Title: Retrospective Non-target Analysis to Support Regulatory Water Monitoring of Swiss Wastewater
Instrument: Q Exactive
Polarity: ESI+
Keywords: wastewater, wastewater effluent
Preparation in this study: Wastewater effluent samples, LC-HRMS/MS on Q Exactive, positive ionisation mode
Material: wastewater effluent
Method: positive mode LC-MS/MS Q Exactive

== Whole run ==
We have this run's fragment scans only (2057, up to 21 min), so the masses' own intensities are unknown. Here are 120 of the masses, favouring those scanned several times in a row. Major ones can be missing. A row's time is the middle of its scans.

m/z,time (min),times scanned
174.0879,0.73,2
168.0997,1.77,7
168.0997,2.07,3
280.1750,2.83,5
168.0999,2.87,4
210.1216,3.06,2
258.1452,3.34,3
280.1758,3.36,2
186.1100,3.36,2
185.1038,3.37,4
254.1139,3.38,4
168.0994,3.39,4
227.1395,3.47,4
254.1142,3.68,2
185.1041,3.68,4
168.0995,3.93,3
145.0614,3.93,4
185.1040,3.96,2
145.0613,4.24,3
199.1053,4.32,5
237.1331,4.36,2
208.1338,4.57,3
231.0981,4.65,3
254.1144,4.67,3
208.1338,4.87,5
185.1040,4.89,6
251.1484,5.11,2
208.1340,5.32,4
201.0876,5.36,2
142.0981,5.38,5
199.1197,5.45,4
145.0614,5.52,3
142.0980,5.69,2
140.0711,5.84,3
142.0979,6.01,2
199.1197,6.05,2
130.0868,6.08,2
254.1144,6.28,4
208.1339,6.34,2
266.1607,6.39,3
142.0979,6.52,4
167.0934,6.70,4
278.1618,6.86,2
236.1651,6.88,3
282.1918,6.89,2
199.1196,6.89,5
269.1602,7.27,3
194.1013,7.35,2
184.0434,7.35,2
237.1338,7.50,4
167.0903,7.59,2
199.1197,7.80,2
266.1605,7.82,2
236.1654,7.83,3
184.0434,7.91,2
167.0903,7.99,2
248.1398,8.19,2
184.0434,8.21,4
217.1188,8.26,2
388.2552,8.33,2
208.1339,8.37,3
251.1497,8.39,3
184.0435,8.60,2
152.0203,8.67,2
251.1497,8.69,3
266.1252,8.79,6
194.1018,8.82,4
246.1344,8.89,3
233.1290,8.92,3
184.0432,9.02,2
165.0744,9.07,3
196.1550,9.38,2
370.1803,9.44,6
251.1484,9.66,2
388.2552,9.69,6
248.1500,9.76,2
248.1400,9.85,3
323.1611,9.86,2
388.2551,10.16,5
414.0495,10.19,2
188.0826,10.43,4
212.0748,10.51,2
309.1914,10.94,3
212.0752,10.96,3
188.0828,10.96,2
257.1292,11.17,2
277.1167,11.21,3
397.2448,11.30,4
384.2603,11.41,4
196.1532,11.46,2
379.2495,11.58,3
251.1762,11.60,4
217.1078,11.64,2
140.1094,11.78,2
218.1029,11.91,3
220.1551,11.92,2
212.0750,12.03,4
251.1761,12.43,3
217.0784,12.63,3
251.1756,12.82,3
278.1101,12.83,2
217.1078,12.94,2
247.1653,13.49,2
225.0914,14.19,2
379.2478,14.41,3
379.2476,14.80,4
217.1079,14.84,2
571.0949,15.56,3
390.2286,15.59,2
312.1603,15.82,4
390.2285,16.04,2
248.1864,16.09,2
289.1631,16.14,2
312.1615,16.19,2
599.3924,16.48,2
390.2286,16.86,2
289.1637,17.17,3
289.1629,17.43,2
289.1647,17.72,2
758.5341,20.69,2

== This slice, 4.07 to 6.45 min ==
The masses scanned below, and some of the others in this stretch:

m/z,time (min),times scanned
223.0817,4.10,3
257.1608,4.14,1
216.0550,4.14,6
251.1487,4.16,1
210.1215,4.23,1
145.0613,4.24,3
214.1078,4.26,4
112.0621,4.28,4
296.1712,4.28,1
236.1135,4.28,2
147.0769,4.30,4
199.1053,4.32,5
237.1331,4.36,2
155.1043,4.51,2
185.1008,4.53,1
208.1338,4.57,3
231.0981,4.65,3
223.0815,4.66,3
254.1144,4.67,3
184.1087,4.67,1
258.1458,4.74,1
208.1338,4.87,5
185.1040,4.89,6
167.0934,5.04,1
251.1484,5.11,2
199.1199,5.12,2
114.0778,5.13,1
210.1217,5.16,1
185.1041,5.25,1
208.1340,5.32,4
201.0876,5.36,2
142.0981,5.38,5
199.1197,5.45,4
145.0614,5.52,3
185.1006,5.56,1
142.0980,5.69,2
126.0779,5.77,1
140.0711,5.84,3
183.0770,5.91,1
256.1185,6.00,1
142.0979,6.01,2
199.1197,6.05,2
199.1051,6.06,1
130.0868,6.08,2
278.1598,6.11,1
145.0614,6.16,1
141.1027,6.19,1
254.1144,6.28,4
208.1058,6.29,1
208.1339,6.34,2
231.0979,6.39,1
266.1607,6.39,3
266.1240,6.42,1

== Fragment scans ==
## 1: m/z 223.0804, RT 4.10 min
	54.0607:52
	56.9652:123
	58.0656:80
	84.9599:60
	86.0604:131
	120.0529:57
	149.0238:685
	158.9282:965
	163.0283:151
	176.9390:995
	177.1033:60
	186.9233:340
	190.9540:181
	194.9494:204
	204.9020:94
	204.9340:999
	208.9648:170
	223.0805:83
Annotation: Reads as inorganic or metal-containing ion. Confidence 0.80.

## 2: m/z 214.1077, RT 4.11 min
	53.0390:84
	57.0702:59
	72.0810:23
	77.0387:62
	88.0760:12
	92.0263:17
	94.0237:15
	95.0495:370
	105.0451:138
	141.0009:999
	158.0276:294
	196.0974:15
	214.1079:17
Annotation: By mass alone: 105.0451 C6H5N2+, 95.0495 C6H7O+, 77.0387 C6H5+, 57.0702 C4H9+, 53.0390 C4H5+.

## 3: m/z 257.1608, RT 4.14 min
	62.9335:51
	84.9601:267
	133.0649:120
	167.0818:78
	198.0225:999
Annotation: By mass alone: 167.0818 C8H11N2O2+, 133.0649 C9H9O+.

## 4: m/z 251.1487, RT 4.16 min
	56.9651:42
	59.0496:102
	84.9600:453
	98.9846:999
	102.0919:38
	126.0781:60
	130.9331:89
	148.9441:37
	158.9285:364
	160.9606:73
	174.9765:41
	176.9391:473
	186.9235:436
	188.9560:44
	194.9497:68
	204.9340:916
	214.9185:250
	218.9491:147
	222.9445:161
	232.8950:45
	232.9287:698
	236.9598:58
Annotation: Reads as inorganic or metal-containing ion. Confidence 0.80.

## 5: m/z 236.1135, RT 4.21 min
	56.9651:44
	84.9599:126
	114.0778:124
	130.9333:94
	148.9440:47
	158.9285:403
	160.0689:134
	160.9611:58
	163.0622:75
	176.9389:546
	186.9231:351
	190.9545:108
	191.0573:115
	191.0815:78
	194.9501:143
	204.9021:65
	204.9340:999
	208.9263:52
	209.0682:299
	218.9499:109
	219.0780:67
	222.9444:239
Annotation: Reads as inorganic or metal-containing ion. Confidence 0.80.

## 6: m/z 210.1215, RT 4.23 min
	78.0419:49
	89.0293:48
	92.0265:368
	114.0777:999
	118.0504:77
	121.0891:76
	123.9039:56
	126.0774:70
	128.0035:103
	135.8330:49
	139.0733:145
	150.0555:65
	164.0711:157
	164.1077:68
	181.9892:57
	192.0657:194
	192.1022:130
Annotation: Ion formula probably C6H12N9+. The call may need more than this one scan. Confidence 0.80.

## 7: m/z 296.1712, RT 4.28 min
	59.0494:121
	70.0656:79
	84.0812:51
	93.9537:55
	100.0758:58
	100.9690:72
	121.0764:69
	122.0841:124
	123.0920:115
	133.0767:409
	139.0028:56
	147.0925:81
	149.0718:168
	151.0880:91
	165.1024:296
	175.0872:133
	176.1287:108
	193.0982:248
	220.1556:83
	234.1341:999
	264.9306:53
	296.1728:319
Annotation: The ion is C12H26NO7+. This scan alone may not settle the call.

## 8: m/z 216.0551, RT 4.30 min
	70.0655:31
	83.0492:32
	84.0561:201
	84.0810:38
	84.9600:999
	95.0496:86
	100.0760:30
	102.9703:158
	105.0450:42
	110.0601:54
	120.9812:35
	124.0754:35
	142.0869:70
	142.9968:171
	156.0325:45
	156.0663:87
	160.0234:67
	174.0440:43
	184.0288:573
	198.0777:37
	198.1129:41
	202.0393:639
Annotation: Losses from the precursor: CH4O to 184.0288. By mass alone: 156.0663 C7H10NO3+, 142.0869 C7H12NO2+, 110.0601 C6H8NO+, 95.0496 C6H7O+, 84.0561 C3H6N3+.

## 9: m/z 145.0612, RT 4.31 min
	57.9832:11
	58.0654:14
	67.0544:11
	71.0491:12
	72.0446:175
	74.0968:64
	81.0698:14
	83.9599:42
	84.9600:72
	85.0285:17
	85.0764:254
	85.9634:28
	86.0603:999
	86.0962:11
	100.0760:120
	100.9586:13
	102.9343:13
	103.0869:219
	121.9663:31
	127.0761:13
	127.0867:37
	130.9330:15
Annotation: Ion formula probably C5H9N2O3+. Confidence 0.82.
Peaks: 72.0446: C3H6NO+ loss of C2H3NO2; 86.0603: C4H8NO+ loss of CHNO2

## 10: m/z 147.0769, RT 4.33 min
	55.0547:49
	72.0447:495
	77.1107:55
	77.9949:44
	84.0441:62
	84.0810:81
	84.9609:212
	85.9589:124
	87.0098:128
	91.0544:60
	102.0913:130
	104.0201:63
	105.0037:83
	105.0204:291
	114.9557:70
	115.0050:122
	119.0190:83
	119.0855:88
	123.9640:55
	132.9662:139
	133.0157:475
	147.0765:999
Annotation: Ion C5H11N2O3+, likely [M+H]+ of C5H10N2O3; structure open.

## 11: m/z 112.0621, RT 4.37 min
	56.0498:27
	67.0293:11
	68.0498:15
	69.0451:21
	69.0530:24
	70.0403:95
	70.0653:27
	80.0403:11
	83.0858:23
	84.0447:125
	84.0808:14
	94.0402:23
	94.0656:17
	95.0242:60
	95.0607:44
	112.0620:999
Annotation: The ion is C3H6N5+.

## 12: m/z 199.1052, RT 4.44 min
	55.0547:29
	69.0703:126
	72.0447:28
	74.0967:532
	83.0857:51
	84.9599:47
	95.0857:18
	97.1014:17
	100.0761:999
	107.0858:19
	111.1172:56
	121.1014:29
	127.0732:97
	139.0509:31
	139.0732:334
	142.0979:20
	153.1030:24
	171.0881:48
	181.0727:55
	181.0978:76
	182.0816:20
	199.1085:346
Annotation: By mass alone: 100.0761 C5H10NO+, 74.0967 C4H12N+, 69.0703 C5H9+.

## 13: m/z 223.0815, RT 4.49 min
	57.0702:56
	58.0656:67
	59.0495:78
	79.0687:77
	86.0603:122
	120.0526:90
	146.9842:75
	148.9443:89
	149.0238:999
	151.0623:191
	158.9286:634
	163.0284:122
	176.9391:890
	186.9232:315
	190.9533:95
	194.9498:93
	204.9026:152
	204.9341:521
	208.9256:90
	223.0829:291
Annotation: Reads as inorganic or metal-containing ion. Confidence 0.80.

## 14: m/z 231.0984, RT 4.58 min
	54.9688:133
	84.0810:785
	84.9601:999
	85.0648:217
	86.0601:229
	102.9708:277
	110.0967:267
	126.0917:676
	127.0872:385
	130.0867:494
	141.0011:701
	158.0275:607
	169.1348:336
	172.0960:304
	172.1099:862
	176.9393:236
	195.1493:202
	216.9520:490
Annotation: The ion is C9H15N2O5+. This scan alone may not settle the call.

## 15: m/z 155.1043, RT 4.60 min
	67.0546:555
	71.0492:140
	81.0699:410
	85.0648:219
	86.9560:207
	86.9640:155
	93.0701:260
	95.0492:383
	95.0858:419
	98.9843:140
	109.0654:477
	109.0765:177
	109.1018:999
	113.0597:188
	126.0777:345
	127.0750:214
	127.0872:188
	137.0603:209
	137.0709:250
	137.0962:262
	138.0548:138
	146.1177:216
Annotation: Ion C9H15O2+, likely [M+H]+ of C9H14O2; structure open. Confidence 0.80.
Peaks: 67.0546: C5H7+ loss of C4H8O2; 71.0492: C4H7O+ loss of C5H8O; 81.0699: C6H9+ loss of C3H6O2; 85.0648: C5H9O+ loss of C4H6O; 93.0701: C7H9+ loss of C2H6O2; 95.0492: C6H7O+ loss of C3H8O; 95.0858: C7H11+ loss of C2H4O2; 109.0654: C7H9O+ loss of C2H6O; 109.1018: C8H13+ loss of CH2O2; 113.0597: C6H9O2+ loss of C3H6; 127.0750: C7H11O2+ loss of C2H4; 137.0962: C9H13O+ loss of H2O

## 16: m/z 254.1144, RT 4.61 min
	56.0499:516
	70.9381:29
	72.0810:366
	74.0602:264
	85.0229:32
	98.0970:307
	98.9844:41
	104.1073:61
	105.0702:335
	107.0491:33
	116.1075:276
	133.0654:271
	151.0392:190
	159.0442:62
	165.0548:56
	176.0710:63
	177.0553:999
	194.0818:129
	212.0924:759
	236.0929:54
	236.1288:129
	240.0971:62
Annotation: Formula candidates: C11H16N3O4+ 0.74. If right, neutral C11H15N3O4, [M+H]+. Assuming C11H16N3O4+: assigned ions: 212.0924 C10H14NO4+, 194.0818 C10H12NO3+, 177.0553 C10H9O3+, 176.0710 C10H10NO2+, 165.0548 C9H9O3+, 159.0442 C10H7O2+, 151.0392 C8H7O3+, 133.0654 C9H9O+, 105.0702 C8H9+, 98.0970 C6H12N+, 74.0602 C3H8NO+, 72.0810 C4H10N+, 56.0499 C3H6N+.

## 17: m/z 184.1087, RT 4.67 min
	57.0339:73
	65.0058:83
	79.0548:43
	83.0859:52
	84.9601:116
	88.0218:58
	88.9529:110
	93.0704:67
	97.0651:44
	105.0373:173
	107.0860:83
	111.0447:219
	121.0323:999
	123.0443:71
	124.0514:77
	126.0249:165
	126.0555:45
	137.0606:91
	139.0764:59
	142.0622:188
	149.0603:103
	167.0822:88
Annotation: Losses from the precursor: C3H6 to 142.0622. By mass alone: 167.0822 C8H11N2O2+, 137.0606 C8H9O2+, 124.0514 C5H6N3O+, 123.0443 C7H7O2+, 111.0447 C6H7O2+, 107.0860 C8H11+, 93.0704 C7H9+, 83.0859 C6H11+, 57.0339 C3H5O+.

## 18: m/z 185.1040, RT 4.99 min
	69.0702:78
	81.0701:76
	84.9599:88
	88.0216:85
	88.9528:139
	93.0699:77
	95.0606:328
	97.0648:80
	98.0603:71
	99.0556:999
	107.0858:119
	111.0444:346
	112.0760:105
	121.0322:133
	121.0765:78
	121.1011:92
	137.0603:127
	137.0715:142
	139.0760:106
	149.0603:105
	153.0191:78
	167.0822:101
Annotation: The ion is C7H13N4O2+. Confidence 0.91.
Peaks: 69.0702: C5H9+ loss of C2H4N4O2; 95.0606: C5H7N2+ loss of C2H6N2O2; 98.0603: C5H8NO+ loss of C2H5N3O; 99.0556: C4H7N2O+ loss of C3H6N2O; 112.0760: C6H10NO+ loss of CH3N3O

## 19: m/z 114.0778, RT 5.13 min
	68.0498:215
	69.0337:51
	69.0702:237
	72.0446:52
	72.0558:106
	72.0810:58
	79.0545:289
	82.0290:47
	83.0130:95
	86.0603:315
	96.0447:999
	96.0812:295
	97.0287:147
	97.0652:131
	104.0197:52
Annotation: Ion formula probably C3H8N5+. Possibly formed in the source.

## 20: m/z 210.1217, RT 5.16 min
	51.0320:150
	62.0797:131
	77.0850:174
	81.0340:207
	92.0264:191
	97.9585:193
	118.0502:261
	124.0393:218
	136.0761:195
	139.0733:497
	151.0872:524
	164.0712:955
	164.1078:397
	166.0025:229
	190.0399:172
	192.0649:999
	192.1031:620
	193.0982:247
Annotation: By mass alone: 124.0393 C6H6NO2+.

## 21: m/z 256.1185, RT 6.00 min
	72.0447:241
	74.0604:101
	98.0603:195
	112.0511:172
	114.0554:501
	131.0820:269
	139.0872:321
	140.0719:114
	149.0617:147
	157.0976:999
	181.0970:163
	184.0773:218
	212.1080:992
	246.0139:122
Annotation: By mass alone: 139.0872 C7H11N2O+, 131.0820 C5H11N2O2+, 114.0554 C5H8NO2+, 112.0511 C4H6N3O+, 98.0603 C5H8NO+, 74.0604 C3H8NO+, 72.0447 C3H6NO+.

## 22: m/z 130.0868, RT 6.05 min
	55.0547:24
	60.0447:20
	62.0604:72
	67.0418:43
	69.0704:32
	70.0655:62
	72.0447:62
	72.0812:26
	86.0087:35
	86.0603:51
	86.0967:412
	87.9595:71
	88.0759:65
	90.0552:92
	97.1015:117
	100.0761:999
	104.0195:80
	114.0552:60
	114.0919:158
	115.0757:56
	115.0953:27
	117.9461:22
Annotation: Ion C6H12NO2+, likely [M+H]+ of C6H11NO2; structure open. Confidence 0.92.
Peaks: 62.0604: C2H8NO+ loss of C4H4O; 70.0655: C4H8N+ loss of C2H4O2; 72.0447: C3H6NO+ loss of C3H6O; 86.0603: C4H8NO+ loss of C2H4O; 86.0967: C5H12N+ loss of CO2; 88.0759: C4H10NO+ loss of C2H2O; 90.0552: C3H8NO2+ loss of C3H4; 100.0761: C5H10NO+ loss of CH2O; 114.0552: C5H8NO2+ loss of CH4

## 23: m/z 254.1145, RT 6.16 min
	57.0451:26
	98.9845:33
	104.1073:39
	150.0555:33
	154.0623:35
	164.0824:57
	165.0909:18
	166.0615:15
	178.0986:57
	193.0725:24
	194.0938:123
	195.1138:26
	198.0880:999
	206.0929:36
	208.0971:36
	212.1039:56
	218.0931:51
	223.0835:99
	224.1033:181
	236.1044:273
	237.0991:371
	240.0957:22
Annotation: The ion is C11H16N3O4+. Confidence 0.94.
Peaks: 164.0824: C8H10N3O+ loss of C3H6O3; 178.0986: C9H12N3O+ loss of C2H4O3; 194.0938: C9H12N3O2+ loss of C2H4O2; 198.0880: C8H12N3O3+ loss of C3H4O; 212.1039: C9H14N3O3+ loss of C2H2O; 218.0931: C11H12N3O2+ loss of 2 H2O; 224.1033: C10H14N3O3+ loss of CH2O; 236.1044: C11H14N3O3+ loss of H2O

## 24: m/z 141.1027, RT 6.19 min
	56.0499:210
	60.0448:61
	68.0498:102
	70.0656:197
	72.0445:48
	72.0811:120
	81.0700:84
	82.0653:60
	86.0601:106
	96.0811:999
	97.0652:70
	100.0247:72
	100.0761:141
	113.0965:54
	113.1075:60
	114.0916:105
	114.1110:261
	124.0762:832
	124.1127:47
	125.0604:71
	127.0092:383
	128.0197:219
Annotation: Ion C7H13N2O+, likely [M+H]+ of C7H12N2O; structure open. Confidence 0.71.
Peaks: 56.0499: C3H6N+ loss of C4H7NO; 60.0448: C2H6NO+ loss of C5H7N; 68.0498: C4H6N+ loss of C3H7NO; 70.0656: C4H8N+ loss of C3H5NO; 72.0445: C3H6NO+ loss of C4H7N; 72.0811: C4H10N+ loss of C3H3NO; 81.0700: C6H9+ loss of CH4N2O; 82.0653: C5H8N+ loss of C2H5NO; 86.0601: C4H8NO+ loss of C3H5N; 96.0811: C6H10N+ loss of CH3NO; 97.0652: C6H9O+ loss of CH4N2; 100.0761: C5H10NO+ loss of C2H3N; 113.1075: C6H13N2+ loss of CO; 114.0916: C6H12NO+ loss of HCN; 124.0762: C7H10NO+ loss of NH3

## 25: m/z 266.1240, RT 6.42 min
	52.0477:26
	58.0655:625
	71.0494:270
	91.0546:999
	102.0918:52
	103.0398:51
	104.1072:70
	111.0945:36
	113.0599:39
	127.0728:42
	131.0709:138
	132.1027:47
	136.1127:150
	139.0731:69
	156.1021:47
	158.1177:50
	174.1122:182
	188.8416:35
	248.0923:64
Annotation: Precursor ion composition C10H20NO7+; no structure assigned.
Peaks: 71.0494: C4H7O+ loss of C6H13NO6; 91.0546: C7H7+; 103.0398: C4H7O3+ loss of C6H13NO4; 131.0709: C6H11O3+ loss of C4H9NO4; 156.1021: C8H14NO2+ loss of C2H6O5; 158.1177: C8H16NO2+ loss of C2H4O5; 174.1122: C8H16NO3+ loss of C2H4O4

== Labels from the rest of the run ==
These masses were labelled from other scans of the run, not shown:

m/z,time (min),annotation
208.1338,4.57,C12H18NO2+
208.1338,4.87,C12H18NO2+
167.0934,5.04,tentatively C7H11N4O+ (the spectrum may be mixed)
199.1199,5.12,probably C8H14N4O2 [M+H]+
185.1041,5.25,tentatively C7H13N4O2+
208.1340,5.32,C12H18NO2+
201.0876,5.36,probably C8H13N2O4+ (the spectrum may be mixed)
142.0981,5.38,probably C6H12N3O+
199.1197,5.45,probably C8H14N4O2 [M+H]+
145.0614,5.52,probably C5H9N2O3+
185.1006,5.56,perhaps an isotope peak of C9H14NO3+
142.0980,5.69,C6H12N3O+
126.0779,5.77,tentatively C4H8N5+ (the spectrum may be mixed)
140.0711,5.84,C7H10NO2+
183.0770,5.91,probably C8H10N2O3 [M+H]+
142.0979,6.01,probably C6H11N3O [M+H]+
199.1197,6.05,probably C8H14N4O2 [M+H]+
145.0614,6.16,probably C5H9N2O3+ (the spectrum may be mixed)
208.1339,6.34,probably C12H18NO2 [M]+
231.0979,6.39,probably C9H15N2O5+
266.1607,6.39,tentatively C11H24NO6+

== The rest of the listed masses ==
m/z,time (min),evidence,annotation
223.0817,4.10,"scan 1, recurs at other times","probably an inorganic or metal-containing ion (perhaps background, or a peak's tail)"
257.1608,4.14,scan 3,no label
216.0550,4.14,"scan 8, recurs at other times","no label (perhaps background, or a peak's tail)"
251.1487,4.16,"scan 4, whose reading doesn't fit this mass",no label
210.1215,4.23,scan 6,tentatively C6H12N9+
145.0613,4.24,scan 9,tentatively C5H9N2O3+
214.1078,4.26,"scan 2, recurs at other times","no label (perhaps background, or a peak's tail)"
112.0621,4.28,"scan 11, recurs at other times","probably C3H6N5+ (perhaps background, or a peak's tail)"
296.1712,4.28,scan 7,probably C12H26NO7+
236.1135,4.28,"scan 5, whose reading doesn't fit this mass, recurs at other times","no label (perhaps background, or a peak's tail)"
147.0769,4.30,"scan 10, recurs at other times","probably C5H10N2O3 [M+H]+ (perhaps background, or a peak's tail)"
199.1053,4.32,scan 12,no label
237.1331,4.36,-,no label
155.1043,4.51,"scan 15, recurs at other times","probably C9H14O2 [M+H]+ (perhaps background, or a peak's tail)"
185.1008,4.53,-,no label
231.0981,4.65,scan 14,probably C9H15N2O5+
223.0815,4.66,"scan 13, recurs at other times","probably an inorganic or metal-containing ion (perhaps background, or a peak's tail)"
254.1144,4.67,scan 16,no label
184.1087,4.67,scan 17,no label
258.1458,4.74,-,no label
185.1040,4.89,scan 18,C7H13N4O2+
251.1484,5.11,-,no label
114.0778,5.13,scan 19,tentatively C3H8N5+
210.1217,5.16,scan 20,no label
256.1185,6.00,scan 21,no label
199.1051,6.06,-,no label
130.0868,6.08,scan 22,probably C6H11NO2 [M+H]+
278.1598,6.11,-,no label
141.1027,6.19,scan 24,probably C7H12N2O [M+H]+
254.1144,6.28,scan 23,C11H16N3O4+
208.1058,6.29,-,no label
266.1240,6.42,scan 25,C10H20NO7+